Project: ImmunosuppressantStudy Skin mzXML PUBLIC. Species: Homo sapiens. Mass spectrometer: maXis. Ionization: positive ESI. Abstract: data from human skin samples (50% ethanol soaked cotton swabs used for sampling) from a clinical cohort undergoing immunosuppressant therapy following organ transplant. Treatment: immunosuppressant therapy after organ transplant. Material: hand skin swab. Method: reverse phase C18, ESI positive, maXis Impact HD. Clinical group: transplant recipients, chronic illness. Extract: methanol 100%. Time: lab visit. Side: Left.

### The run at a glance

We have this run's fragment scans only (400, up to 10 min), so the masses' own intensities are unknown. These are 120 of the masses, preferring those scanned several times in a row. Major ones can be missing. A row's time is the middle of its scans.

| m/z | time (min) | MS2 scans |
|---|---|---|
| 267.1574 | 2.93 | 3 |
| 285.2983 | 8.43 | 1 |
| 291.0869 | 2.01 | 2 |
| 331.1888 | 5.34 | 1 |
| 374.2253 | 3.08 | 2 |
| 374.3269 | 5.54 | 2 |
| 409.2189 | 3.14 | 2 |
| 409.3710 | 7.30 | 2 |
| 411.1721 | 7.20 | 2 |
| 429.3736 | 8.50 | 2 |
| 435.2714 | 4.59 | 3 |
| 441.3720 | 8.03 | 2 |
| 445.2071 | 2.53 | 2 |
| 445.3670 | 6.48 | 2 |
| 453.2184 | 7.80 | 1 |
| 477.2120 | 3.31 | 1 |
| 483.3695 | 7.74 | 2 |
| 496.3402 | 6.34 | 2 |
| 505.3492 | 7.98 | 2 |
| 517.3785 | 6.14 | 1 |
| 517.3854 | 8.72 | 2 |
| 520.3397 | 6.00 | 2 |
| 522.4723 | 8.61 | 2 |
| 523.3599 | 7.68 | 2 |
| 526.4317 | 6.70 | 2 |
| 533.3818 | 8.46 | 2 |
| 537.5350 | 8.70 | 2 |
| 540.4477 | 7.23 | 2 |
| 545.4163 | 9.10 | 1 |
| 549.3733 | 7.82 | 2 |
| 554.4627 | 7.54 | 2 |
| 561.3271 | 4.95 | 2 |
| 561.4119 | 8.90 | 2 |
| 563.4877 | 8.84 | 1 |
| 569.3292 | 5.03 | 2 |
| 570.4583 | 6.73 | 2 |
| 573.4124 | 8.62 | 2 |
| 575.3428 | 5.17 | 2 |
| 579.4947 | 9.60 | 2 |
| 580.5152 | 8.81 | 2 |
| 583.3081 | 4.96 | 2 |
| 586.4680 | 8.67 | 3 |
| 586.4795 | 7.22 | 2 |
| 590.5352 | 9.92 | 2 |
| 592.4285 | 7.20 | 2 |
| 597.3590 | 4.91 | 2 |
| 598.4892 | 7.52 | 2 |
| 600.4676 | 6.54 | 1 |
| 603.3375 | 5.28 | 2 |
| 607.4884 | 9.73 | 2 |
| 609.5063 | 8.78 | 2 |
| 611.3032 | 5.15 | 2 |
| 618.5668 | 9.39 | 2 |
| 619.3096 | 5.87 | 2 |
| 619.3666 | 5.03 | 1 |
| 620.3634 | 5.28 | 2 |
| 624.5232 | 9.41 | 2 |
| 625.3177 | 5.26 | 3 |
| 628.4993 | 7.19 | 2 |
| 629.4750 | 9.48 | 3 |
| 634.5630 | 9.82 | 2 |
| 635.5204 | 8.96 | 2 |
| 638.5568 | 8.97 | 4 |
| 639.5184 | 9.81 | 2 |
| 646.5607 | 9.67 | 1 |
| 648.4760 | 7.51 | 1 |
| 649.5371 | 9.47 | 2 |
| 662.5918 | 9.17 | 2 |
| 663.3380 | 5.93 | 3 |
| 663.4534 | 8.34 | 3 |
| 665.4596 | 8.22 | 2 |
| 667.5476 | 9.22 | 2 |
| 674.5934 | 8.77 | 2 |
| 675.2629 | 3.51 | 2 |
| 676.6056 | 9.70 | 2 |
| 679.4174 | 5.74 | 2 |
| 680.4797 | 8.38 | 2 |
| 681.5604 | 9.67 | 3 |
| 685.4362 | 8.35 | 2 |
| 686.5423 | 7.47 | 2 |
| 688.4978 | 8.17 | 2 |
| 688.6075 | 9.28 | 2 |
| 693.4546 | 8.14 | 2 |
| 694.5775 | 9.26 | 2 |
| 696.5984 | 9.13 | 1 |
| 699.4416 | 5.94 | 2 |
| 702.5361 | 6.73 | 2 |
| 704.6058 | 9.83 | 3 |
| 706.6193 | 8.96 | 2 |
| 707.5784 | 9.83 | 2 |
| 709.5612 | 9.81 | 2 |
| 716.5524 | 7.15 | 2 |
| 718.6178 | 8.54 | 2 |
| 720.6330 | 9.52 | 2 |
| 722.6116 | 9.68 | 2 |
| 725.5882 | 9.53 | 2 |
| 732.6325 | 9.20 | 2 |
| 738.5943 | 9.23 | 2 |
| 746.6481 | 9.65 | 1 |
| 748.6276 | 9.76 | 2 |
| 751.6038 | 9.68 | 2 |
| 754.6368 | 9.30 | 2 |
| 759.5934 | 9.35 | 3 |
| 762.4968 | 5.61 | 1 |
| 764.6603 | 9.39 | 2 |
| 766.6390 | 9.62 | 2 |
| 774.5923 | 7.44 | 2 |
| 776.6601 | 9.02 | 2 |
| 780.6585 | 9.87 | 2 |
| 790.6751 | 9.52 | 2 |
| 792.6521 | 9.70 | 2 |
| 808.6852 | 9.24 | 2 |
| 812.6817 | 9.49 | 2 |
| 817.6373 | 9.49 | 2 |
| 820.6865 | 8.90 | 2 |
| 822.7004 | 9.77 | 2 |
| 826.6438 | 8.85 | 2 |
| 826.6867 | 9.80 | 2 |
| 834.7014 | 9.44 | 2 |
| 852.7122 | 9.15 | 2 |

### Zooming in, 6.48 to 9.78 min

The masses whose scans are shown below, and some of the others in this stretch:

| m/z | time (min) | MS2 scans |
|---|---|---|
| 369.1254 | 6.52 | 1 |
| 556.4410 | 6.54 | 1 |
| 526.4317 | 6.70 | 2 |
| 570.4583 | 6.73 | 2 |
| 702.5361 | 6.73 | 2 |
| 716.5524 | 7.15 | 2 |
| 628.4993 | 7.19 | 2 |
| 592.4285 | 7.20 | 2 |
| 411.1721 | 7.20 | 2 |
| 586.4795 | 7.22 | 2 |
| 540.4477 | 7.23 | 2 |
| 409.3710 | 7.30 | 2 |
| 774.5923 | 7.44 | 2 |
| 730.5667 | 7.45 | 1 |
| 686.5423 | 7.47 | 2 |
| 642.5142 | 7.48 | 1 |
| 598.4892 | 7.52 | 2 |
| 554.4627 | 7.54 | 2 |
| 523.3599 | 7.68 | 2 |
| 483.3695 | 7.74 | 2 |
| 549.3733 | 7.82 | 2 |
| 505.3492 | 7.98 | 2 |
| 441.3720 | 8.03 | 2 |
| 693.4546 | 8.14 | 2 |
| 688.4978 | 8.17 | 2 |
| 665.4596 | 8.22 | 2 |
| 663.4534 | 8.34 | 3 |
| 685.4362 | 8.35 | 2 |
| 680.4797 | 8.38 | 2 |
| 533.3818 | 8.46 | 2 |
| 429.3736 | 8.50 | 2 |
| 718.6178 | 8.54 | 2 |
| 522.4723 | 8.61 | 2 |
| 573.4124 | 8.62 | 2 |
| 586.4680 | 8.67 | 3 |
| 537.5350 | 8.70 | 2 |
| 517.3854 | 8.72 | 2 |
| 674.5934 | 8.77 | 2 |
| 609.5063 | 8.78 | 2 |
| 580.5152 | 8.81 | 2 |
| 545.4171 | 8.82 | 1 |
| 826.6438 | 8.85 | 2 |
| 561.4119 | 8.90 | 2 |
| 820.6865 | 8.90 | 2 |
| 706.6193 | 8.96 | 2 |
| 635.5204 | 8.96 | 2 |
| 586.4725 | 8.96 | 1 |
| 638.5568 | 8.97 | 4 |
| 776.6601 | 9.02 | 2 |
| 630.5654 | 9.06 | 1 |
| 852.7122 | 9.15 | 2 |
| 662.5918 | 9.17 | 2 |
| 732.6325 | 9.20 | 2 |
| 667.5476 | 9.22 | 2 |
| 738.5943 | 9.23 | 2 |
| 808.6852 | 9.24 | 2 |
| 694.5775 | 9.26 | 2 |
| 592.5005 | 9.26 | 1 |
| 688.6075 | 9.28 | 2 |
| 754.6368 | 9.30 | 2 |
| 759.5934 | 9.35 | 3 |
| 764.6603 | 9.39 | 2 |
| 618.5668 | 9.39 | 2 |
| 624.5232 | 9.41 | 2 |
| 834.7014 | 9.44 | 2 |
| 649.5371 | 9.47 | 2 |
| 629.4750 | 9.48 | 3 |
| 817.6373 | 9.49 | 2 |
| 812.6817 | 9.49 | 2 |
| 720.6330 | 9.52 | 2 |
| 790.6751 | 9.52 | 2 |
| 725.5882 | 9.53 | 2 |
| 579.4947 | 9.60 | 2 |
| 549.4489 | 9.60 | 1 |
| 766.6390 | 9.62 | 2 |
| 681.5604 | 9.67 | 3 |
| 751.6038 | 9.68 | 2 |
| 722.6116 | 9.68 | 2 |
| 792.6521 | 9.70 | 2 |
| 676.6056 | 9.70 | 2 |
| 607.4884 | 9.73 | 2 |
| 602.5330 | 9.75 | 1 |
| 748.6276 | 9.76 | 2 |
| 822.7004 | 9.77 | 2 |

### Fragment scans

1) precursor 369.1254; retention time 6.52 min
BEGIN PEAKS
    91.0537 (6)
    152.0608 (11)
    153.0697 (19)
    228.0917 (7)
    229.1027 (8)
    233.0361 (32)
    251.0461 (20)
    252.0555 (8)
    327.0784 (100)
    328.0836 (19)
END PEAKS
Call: C21H21O4P, [M+H]+: 2-Isopropylphenyl diphenyl phosphate or an isomer (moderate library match). CC(C)c1ccccc1OP(=O)(Oc1ccccc1)Oc1ccccc1.
Fragment ions:
91.0537: C7H7+
153.0697: C12H9+
229.1027: C18H13+
233.0361: C12H10O3P+
251.0461: C12H12O4P+
327.0784: C18H16O4P+

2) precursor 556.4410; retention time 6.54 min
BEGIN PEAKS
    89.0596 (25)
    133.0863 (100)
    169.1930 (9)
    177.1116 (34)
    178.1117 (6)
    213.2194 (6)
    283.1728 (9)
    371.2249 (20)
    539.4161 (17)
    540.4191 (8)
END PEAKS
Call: Likely formula C28H58O9 ([M+NH4]+, ion C28H62NO9+). (p = 1.00). Class: Organooxygen compounds.
Structure candidates for C28H58O9 [M+NH4]+, most likely first:
0.47 Octaethylene glycol monododecyl ether, CCCCCCCCCCCCOCCOCCOCCOCCOCCOCCOCCOCCO
0.04 CCCCCCOCCOCCOCCOCCOCCOCCOCCOCCOCCCCCC
0.03 CCCCCCCOCCOCCOCCOCCOCCOCCOCCOCCOCCCCC
0.46 something else
Fragment ions:
89.0596: C4H9O2+
133.0863: C6H13O3+
177.1116: C8H17O4+
539.4161: C28H59O9+

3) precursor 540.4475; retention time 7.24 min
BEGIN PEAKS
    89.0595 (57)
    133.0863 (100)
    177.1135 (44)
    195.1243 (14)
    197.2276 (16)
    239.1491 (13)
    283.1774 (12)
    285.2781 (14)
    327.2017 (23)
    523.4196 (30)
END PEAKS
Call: Likely formula C28H58O8 ([M+NH4]+, ion C28H62NO8+). (p = 0.94).
Structure candidates for C28H58O8 [M+NH4]+, most likely first:
0.52 CCCCCCCCCCCCCCOCCOCCOCCOCCOCCOCCOCCO
0.48 something else
Fragment ions:
195.1243: C11H17NO2+•
197.2276: C14H29+
239.1491: C10H23O6+
285.2781: C18H37O2+
327.2017: C14H31O8+
523.4196: C28H59O8+

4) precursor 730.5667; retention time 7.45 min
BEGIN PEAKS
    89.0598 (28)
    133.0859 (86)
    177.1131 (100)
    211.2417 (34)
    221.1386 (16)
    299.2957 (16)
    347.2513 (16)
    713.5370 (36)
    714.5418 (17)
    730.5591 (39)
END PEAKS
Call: Likely formula C37H76O12 ([M+NH4]+, ion C37H80NO12+). (p = 0.93). Class: Organooxygen compounds.
Structure candidates for C37H76O12 [M+NH4]+, most likely first:
0.44 CCCCCCCCCCCCCCCOCCOCCOCCOCCOCCOCCOCCOCCOCCOCCOCCO
0.56 something else
Fragment ions:
89.0598: C4H9O2+
133.0859: C6H13O3+
177.1131: C8H17O4+
211.2417: C15H31+
221.1386: C10H21O5+
299.2957: C19H39O2+
713.5370: C37H77O12+
730.5591: C37H80NO12+ precursor

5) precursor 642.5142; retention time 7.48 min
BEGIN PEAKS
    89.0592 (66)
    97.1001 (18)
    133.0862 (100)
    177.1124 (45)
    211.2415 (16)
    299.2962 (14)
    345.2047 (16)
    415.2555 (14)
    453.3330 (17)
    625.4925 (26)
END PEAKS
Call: Likely formula C33H68O10 ([M+NH4]+, ion C33H72NO10+). (p = 0.97). Class: Organooxygen compounds.
Structure candidates for C33H68O10 [M+NH4]+, most likely first:
0.44 CCCCCCCCCCCCCCCOCCOCCOCCOCCOCCOCCOCCOCCOCCO
0.56 something else
Fragment ions:
89.0592: C4H9O2+
133.0862: C6H13O3+
177.1124: C8H17O4+
211.2415: C15H31+
299.2962: C19H39O2+
415.2555: C18H39O10+
625.4925: C33H69O10+

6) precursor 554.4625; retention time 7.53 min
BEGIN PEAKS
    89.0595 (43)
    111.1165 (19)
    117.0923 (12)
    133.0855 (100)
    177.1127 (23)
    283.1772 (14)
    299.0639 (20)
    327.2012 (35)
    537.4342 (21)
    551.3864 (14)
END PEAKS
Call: Likely formula C29H60O8 ([M+NH4]+, ion C29H64NO8+). (p = 0.90). Class: Organooxygen compounds.
Structure candidates for C29H60O8 [M+NH4]+, most likely first:
0.54 CCCCCCCCCCCCCCCOCCOCCOCCOCCOCCOCCOCCO
0.46 something else
Fragment ions:
111.1165: C8H15+
327.2012: C14H31O8+
537.4342: C29H61O8+

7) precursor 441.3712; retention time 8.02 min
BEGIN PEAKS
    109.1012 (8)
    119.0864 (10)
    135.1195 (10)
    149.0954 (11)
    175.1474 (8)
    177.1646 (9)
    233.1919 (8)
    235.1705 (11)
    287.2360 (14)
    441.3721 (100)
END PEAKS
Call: The ion is C30H49O2+. (p = 0.99).
Fragment ions:
109.1012: C8H13+
119.0864: C9H11+
149.0954: C10H13O+
175.1474: C13H19+
177.1646: C13H21+
235.1705: C15H23O2+
287.2360: C20H31O+
441.3721: C30H49O2+ precursor

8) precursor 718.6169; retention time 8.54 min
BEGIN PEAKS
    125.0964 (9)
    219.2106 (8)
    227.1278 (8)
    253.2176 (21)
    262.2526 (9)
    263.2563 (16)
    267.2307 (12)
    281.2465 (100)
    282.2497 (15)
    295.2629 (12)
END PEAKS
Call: Unknown.

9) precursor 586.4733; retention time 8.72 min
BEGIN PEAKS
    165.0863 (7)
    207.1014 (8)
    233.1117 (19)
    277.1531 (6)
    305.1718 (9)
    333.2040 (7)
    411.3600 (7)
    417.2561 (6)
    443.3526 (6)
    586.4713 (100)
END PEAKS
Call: No annotation.

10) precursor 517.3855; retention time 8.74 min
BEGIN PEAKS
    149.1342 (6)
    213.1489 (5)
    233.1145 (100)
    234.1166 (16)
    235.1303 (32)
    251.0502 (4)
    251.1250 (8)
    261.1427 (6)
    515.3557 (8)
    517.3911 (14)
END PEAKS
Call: Best ion formula, uncertain: C30H54NaO5+. Another ion of the same compound would help confirm this. (p = 0.72).
Fragment ions:
213.1489: C12H21O3+
233.1145: C12H18NaO3+
235.1303: C12H20NaO3+
251.1250: C12H20NaO4+
517.3911: C30H54NaO5+ precursor

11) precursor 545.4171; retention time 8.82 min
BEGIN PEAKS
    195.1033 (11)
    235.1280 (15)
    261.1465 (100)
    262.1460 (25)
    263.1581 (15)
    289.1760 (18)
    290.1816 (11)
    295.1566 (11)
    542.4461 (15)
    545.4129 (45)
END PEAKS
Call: Best ion formula, uncertain: C32H58NaO5+. This scan alone may not settle the call. (p = 0.78).
Fragment ions:
261.1465: C14H22NaO3+
289.1760: C16H26NaO3+
545.4129: C32H58NaO5+ precursor

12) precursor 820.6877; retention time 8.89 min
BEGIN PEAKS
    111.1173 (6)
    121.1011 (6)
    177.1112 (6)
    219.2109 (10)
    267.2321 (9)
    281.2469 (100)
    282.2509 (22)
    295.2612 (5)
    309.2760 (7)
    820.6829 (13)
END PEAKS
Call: Small ions: 121.1011 C9H13+, 111.1173 C8H15+.

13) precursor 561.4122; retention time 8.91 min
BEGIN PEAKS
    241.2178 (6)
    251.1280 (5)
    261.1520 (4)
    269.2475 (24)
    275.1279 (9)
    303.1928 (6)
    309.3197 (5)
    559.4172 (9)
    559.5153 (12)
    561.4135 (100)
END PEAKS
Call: Best ion formula, uncertain: C32H58NaO6+. Another ion of the same compound would help confirm this.

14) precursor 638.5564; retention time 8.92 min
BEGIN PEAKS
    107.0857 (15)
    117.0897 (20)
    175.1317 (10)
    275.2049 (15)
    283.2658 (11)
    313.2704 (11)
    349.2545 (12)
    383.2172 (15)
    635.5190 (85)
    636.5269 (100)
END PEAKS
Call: The ion is C35H76NO8+. This scan alone may not settle the call. Some main peaks are unassigned, so the spectrum may be mixed.

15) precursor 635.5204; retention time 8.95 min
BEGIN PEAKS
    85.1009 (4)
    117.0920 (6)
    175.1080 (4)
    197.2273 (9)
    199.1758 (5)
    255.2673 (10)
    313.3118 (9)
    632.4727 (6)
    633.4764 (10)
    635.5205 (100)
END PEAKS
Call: Small ions: 117.0920 C6H13O2+, 85.1009 C6H13+.

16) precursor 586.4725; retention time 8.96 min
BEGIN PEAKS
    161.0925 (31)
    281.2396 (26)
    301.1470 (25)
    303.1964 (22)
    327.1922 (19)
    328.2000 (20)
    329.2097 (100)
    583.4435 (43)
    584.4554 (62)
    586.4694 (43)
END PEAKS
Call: Unassigned.

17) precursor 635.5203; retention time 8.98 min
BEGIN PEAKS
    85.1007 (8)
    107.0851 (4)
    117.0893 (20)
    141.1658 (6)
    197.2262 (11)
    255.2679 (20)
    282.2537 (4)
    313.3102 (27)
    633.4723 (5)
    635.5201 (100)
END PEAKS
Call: Small ions: 107.0851 C8H11+, 85.1007 C6H13+.

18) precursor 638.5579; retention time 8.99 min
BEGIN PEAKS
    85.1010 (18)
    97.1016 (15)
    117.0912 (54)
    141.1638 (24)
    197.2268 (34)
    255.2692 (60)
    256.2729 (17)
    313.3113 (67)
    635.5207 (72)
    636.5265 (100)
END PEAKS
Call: Likely formula C35H72O8 ([M+NH4]+, ion C35H76NO8+). (p = 0.84). Class: Organooxygen compounds. This scan alone may not settle the call.
Structure candidates for C35H72O8 [M+NH4]+, most likely first:
0.14 CCCCCCCCCCCCCCOCC(C)OCC(C)OCC(C)OCC(C)OCC(C)OCC(C)OCC(C)O (in silico)
0.86 something else
Fragment ions:
85.1010: C6H13+
97.1016: C7H13+
117.0912: C6H13O2+
141.1638: C10H21+
197.2268: C14H29+
255.2692: C17H35O+
313.3113: C20H41O2+

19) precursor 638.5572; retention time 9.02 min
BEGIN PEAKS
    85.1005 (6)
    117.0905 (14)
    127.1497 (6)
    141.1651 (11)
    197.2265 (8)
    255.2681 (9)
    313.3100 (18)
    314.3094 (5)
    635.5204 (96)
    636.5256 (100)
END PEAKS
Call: Best ion formula, uncertain: C35H76NO8+. This scan alone may not settle the call. Some main peaks are unassigned, so the spectrum may be mixed.

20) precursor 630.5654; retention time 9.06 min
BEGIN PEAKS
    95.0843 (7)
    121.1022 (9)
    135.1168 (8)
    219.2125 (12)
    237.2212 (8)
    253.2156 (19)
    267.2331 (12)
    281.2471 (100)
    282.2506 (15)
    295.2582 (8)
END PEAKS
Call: Tentative formulas, best first: C37H76NO6+, score 0.70. If right, neutral C37H72O6, [M+NH4]+. If C37H76NO6+: assigned product ions: 281.2471 C18H33O2+, 267.2331 C17H31O2+, 253.2156 C16H29O2+, 237.2212 C16H29O+, 135.1168 C10H15+, 121.1022 C9H13+.

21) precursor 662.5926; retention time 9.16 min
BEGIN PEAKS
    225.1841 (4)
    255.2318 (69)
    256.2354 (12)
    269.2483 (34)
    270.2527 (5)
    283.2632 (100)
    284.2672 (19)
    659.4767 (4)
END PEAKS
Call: [M+NH4]+ of C38H76O7; a weak lead is CCCCCCCCCCCCCCCC(=O)OCCOCCOCCOCCOCCOCCCCCCCCCCCC or something close to it. (p = 0.52).
Fragment ions:
225.1841: C14H25O2+
255.2318: C16H31O2+
269.2483: C17H33O2+
283.2632: C18H35O2+

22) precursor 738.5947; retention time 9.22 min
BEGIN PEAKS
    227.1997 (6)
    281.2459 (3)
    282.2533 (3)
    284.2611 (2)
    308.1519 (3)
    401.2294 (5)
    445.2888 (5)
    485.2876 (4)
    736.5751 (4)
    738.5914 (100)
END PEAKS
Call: No confident match or formula.

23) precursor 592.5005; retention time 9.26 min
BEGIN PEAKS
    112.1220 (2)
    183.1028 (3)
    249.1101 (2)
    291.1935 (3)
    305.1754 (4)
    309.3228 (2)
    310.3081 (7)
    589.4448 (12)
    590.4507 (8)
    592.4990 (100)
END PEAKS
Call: Unassigned.

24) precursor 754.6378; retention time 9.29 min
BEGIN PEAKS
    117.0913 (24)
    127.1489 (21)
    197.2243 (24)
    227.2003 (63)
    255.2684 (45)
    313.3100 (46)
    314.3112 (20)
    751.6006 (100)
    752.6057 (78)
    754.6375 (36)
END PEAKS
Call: Small ions: 127.1489 C9H19+.

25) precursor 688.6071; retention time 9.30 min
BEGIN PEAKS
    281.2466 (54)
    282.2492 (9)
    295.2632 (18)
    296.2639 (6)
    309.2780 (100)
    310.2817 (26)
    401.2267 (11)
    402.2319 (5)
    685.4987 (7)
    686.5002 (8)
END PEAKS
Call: Tentative formulas, best first: C40H82NO7+, score 0.58. If C40H82NO7+: peaks explained: 309.2780 C20H37O2+, 295.2632 C19H35O2+, 281.2466 C18H33O2+.

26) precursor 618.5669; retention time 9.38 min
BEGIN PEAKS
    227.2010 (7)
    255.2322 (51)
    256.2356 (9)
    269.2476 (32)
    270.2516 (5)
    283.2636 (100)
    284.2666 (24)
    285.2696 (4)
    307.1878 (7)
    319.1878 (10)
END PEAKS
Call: Likely formula C36H72O6 ([M+NH4]+, ion C36H76NO6+). (p = 0.77). Class: Fatty Acyls.
Structure candidates for C36H72O6 [M+NH4]+, most likely first:
0.26 2-[2-[2-(2-dodecoxyethoxy)ethoxy]ethoxy]ethyl hexadecanoate, CCCCCCCCCCCCCCCC(=O)OCCOCCOCCOCCOCCCCCCCCCCCC
0.09 CCCCCCCCCCCCCCCCCCCCCCCCCCCC(=O)OCCOCCOCCOCCO (in silico)
0.65 something else
Fragment ions:
227.2010: C14H27O2+
255.2322: C16H31O2+
269.2476: C17H33O2+
283.2636: C18H35O2+

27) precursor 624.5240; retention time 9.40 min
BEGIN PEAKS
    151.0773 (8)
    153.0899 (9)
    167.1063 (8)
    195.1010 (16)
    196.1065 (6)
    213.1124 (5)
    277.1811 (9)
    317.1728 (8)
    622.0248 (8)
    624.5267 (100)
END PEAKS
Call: Best ion formula, uncertain: C37H70NO6+. This scan alone may not settle the call.

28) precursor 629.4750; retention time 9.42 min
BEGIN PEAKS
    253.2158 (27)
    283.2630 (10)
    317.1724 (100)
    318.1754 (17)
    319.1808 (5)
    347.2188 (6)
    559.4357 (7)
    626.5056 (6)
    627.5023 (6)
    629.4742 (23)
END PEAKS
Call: Best ion formula, uncertain: C37H66NaO6+. Another ion of the same compound would help confirm this. (p = 0.67).
Fragment ions:
253.2158: C16H29O2+
283.2630: C18H35O2+
317.1724: C17H26NaO4+
347.2188: C19H32NaO4+
629.4742: C37H66NaO6+ precursor

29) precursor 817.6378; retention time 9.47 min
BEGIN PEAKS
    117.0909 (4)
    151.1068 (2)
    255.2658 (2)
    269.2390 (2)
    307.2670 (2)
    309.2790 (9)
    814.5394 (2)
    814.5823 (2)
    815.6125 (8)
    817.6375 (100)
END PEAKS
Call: Best ion formula, uncertain: C44H90NaO11+. Another ion of the same compound would help confirm this.

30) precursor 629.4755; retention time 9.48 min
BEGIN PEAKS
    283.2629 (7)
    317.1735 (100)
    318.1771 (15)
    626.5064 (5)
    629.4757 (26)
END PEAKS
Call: Best ion formula, uncertain: C37H66NaO6+. Another ion of the same compound would help confirm this. (p = 0.59).
Fragment ions:
283.2629: C18H35O2+
629.4757: C37H66NaO6+ precursor

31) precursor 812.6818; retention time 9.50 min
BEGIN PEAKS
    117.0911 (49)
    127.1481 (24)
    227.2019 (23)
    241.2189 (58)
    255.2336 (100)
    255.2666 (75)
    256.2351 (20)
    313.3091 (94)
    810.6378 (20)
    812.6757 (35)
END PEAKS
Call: Likely formula C44H90O11 ([M+NH4]+, ion C44H94NO11+). This scan alone may not settle the call. (p = 0.85).
Structure candidates for C44H90O11 [M+NH4]+, most likely first:
0.39 CCCCCCCCCCCCOCCOCCOCCOCCOCCOCCOCCOCCOCCOCCOCCCCCCCCCCCC
0.61 something else
Fragment ions:
117.0911: C6H13O2+
127.1481: C9H19+
227.2019: C14H27O2+
255.2336: C16H31O2+
313.3091: C20H41O2+
812.6757: C44H94NO11+ precursor

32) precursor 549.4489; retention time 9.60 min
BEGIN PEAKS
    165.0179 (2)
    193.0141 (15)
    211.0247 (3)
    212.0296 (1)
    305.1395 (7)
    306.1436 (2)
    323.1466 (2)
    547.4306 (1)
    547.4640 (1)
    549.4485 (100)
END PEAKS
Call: Unassigned.

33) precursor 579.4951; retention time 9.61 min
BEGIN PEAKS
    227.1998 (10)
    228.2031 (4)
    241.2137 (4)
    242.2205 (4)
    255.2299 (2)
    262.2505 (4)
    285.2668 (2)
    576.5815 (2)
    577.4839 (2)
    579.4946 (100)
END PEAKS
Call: Best ion formula, uncertain: C34H68NaO5+. Another ion of the same compound would help confirm this.

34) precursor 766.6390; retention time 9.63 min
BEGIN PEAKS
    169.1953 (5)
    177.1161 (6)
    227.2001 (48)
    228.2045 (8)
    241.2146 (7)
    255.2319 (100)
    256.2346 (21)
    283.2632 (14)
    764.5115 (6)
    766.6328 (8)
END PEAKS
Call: Best ion formula, uncertain: C42H88NO10+. (p = 0.66).
Structure candidates for C42H84O10 [M+NH4]+, most likely first:
0.14 CCCCCCCCCCCCCC(=O)OCCOCCOCCOCCOCCOCCOCCOCCOCCCCCCCCCCCC (in silico)
0.03 CCCCCCCCCCCCCCOCCOCCOCCOCCOCCOCCOCCOCCOC(=O)CCCCCCCCCCC (in silico)
0.83 something else
Fragment ions:
169.1953: C12H25+
227.2001: C14H27O2+
255.2319: C16H31O2+
283.2632: C18H35O2+
766.6328: C42H88NO10+ precursor

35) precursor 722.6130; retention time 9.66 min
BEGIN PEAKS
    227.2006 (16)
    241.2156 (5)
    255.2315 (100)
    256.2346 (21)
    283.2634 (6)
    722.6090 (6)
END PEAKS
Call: Tentative formulas, best first: C40H84NO9+, score 0.38.

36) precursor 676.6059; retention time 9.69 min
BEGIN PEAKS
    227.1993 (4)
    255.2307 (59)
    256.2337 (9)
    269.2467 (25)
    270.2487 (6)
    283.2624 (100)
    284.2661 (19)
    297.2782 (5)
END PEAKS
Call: Tentative formulas, best first: C43H82NO2S+, score 0.60; C46H78NO2+, score 0.39. If C43H82NO2S+: assigned ions: 297.2782 C19H37O2+, 283.2624 C18H35O2+, 269.2467 C17H33O2+, 255.2307 C16H31O2+, 227.1993 C14H27O2+.

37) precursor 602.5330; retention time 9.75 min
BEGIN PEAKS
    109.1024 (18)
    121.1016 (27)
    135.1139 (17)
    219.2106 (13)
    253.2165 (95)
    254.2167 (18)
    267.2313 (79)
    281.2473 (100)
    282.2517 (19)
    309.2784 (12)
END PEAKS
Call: Tentative formulas, best first: C35H72NO6+, score 0.23. Small ions: 121.1016 C9H13+.

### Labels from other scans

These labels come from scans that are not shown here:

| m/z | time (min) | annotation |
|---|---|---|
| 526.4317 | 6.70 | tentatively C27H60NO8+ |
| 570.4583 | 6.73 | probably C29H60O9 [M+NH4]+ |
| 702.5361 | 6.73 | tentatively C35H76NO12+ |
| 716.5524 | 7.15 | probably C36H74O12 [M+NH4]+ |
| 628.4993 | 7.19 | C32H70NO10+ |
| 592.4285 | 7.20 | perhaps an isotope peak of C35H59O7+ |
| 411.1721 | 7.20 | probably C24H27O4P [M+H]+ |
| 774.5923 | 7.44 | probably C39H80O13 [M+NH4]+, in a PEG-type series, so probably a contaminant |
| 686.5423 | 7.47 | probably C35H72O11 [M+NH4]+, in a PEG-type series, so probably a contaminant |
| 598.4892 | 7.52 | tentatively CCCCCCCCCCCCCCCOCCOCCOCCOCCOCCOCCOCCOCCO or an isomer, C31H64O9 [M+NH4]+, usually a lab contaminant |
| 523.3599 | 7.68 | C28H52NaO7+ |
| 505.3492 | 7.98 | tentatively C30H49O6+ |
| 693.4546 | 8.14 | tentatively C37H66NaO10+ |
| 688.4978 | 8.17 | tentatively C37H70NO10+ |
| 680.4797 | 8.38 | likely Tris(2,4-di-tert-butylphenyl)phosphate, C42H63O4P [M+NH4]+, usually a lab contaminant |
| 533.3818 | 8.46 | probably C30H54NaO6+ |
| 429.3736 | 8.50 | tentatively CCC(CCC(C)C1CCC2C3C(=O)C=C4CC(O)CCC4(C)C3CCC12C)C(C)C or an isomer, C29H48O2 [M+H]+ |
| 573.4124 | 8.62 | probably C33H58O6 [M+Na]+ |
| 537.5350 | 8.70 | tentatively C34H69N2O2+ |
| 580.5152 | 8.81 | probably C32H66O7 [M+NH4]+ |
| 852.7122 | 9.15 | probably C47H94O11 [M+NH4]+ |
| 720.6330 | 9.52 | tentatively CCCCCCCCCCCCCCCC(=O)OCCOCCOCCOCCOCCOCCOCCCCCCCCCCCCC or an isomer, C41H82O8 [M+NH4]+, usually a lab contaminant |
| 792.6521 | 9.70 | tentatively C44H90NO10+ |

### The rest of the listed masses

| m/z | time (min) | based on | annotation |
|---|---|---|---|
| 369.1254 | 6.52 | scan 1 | tentatively 2-Isopropylphenyl diphenyl phosphate or an isomer, C21H21O4P [M+H]+, usually a lab contaminant |
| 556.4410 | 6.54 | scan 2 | probably C28H58O9 [M+NH4]+ |
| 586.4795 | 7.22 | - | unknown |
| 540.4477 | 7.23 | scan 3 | probably C28H58O8 [M+NH4]+ |
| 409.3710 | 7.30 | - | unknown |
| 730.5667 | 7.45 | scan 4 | probably C37H76O12 [M+NH4]+, in a PEG-type series, so probably a contaminant |
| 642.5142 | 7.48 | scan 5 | probably C33H68O10 [M+NH4]+, in a PEG-type series, so probably a contaminant |
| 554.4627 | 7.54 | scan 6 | probably C29H60O8 [M+NH4]+, in a PEG-type series, so probably a contaminant |
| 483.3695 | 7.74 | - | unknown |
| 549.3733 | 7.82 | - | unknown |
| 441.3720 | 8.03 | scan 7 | C30H49O2+ |
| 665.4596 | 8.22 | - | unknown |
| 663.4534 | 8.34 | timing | probably [M+H]+ of the molecule that gives 680.4797 (likely Tris(2,4-di-tert-butylphenyl)phosphate), usually a lab contaminant |
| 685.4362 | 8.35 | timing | probably [M+Na]+ of the molecule that gives 680.4797 (likely Tris(2,4-di-tert-butylphenyl)phosphate), usually a lab contaminant |
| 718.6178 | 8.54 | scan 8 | unknown |
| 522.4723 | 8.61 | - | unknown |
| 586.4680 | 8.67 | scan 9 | unknown |
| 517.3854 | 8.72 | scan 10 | tentatively C30H54NaO5+ |
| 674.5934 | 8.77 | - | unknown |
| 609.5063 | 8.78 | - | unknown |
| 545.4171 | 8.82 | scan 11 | tentatively C32H58NaO5+ |
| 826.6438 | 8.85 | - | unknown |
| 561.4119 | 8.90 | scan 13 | tentatively C32H58NaO6+ |
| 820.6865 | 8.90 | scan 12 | unknown |
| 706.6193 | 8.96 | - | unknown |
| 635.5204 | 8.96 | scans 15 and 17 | unknown |
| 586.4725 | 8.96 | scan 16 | unknown |
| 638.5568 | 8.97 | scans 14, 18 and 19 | probably C35H72O8 [M+NH4]+ |
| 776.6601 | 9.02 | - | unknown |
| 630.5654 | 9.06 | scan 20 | unknown |
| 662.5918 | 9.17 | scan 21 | tentatively CCCCCCCCCCCCCCCC(=O)OCCOCCOCCOCCOCCOCCCCCCCCCCCC or an isomer, C38H76O7 [M+NH4]+, usually a lab contaminant |
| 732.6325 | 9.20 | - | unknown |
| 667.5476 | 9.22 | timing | probably [M+Na]+ of the molecule that gives 662.5918 (C38H76O7), usually a lab contaminant |
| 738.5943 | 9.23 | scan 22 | unknown |
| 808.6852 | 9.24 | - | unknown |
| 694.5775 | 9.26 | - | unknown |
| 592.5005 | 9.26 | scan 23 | unknown |
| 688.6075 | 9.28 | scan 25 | unknown |
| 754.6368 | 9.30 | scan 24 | unknown |
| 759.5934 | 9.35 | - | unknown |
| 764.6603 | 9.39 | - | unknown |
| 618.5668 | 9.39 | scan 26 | probably C36H72O6 [M+NH4]+ |
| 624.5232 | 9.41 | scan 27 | tentatively C37H70NO6+ |
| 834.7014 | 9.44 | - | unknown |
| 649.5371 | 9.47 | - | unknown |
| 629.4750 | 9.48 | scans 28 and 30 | tentatively C37H66NaO6+ |
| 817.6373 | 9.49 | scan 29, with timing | probably [M+Na]+ of the molecule that gives 812.6817 (C44H90O11) |
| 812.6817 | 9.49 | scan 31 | probably C44H90O11 [M+NH4]+ |
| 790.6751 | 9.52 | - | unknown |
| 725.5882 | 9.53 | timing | probably [M+Na]+ of the molecule that gives 720.6330 (C41H82O8), usually a lab contaminant |
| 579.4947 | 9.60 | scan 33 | tentatively C34H68NaO5+ |
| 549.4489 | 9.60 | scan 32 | unknown |
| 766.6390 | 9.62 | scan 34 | tentatively C42H88NO10+ |
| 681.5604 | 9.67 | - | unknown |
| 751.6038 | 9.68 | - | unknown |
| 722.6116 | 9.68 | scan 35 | unknown |
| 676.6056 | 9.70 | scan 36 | unknown |
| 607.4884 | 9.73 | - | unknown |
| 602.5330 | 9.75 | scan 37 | unknown |
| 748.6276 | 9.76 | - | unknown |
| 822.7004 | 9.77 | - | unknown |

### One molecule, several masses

- At 8.38 min, 3 masses probably come from one molecule, likely Tris(2,4-di-tert-butylphenyl)phosphate (C42H63O4P), usually a lab contaminant: 680.4797 [M+NH4]+, 663.4534 [M+H]+ and 685.4362 [M+Na]+.
- At 9.17 min, 2 masses probably come from one molecule, tentatively CCCCCCCCCCCCCCCC(=O)OCCOCCOCCOCCOCCOCCCCCCCCCCCC or an isomer (C38H76O7), usually a lab contaminant: 662.5918 [M+NH4]+ and 667.5476 [M+Na]+.
- At 9.49 min, 2 masses probably come from one molecule, C44H90O11: 812.6817 [M+NH4]+ and 817.6373 [M+Na]+.
- At 9.52 min, 2 masses probably come from one molecule, tentatively CCCCCCCCCCCCCCCC(=O)OCCOCCOCCOCCOCCOCCOCCCCCCCCCCCCC or an isomer (C41H82O8), usually a lab contaminant: 720.6330 [M+NH4]+ and 725.5882 [M+Na]+.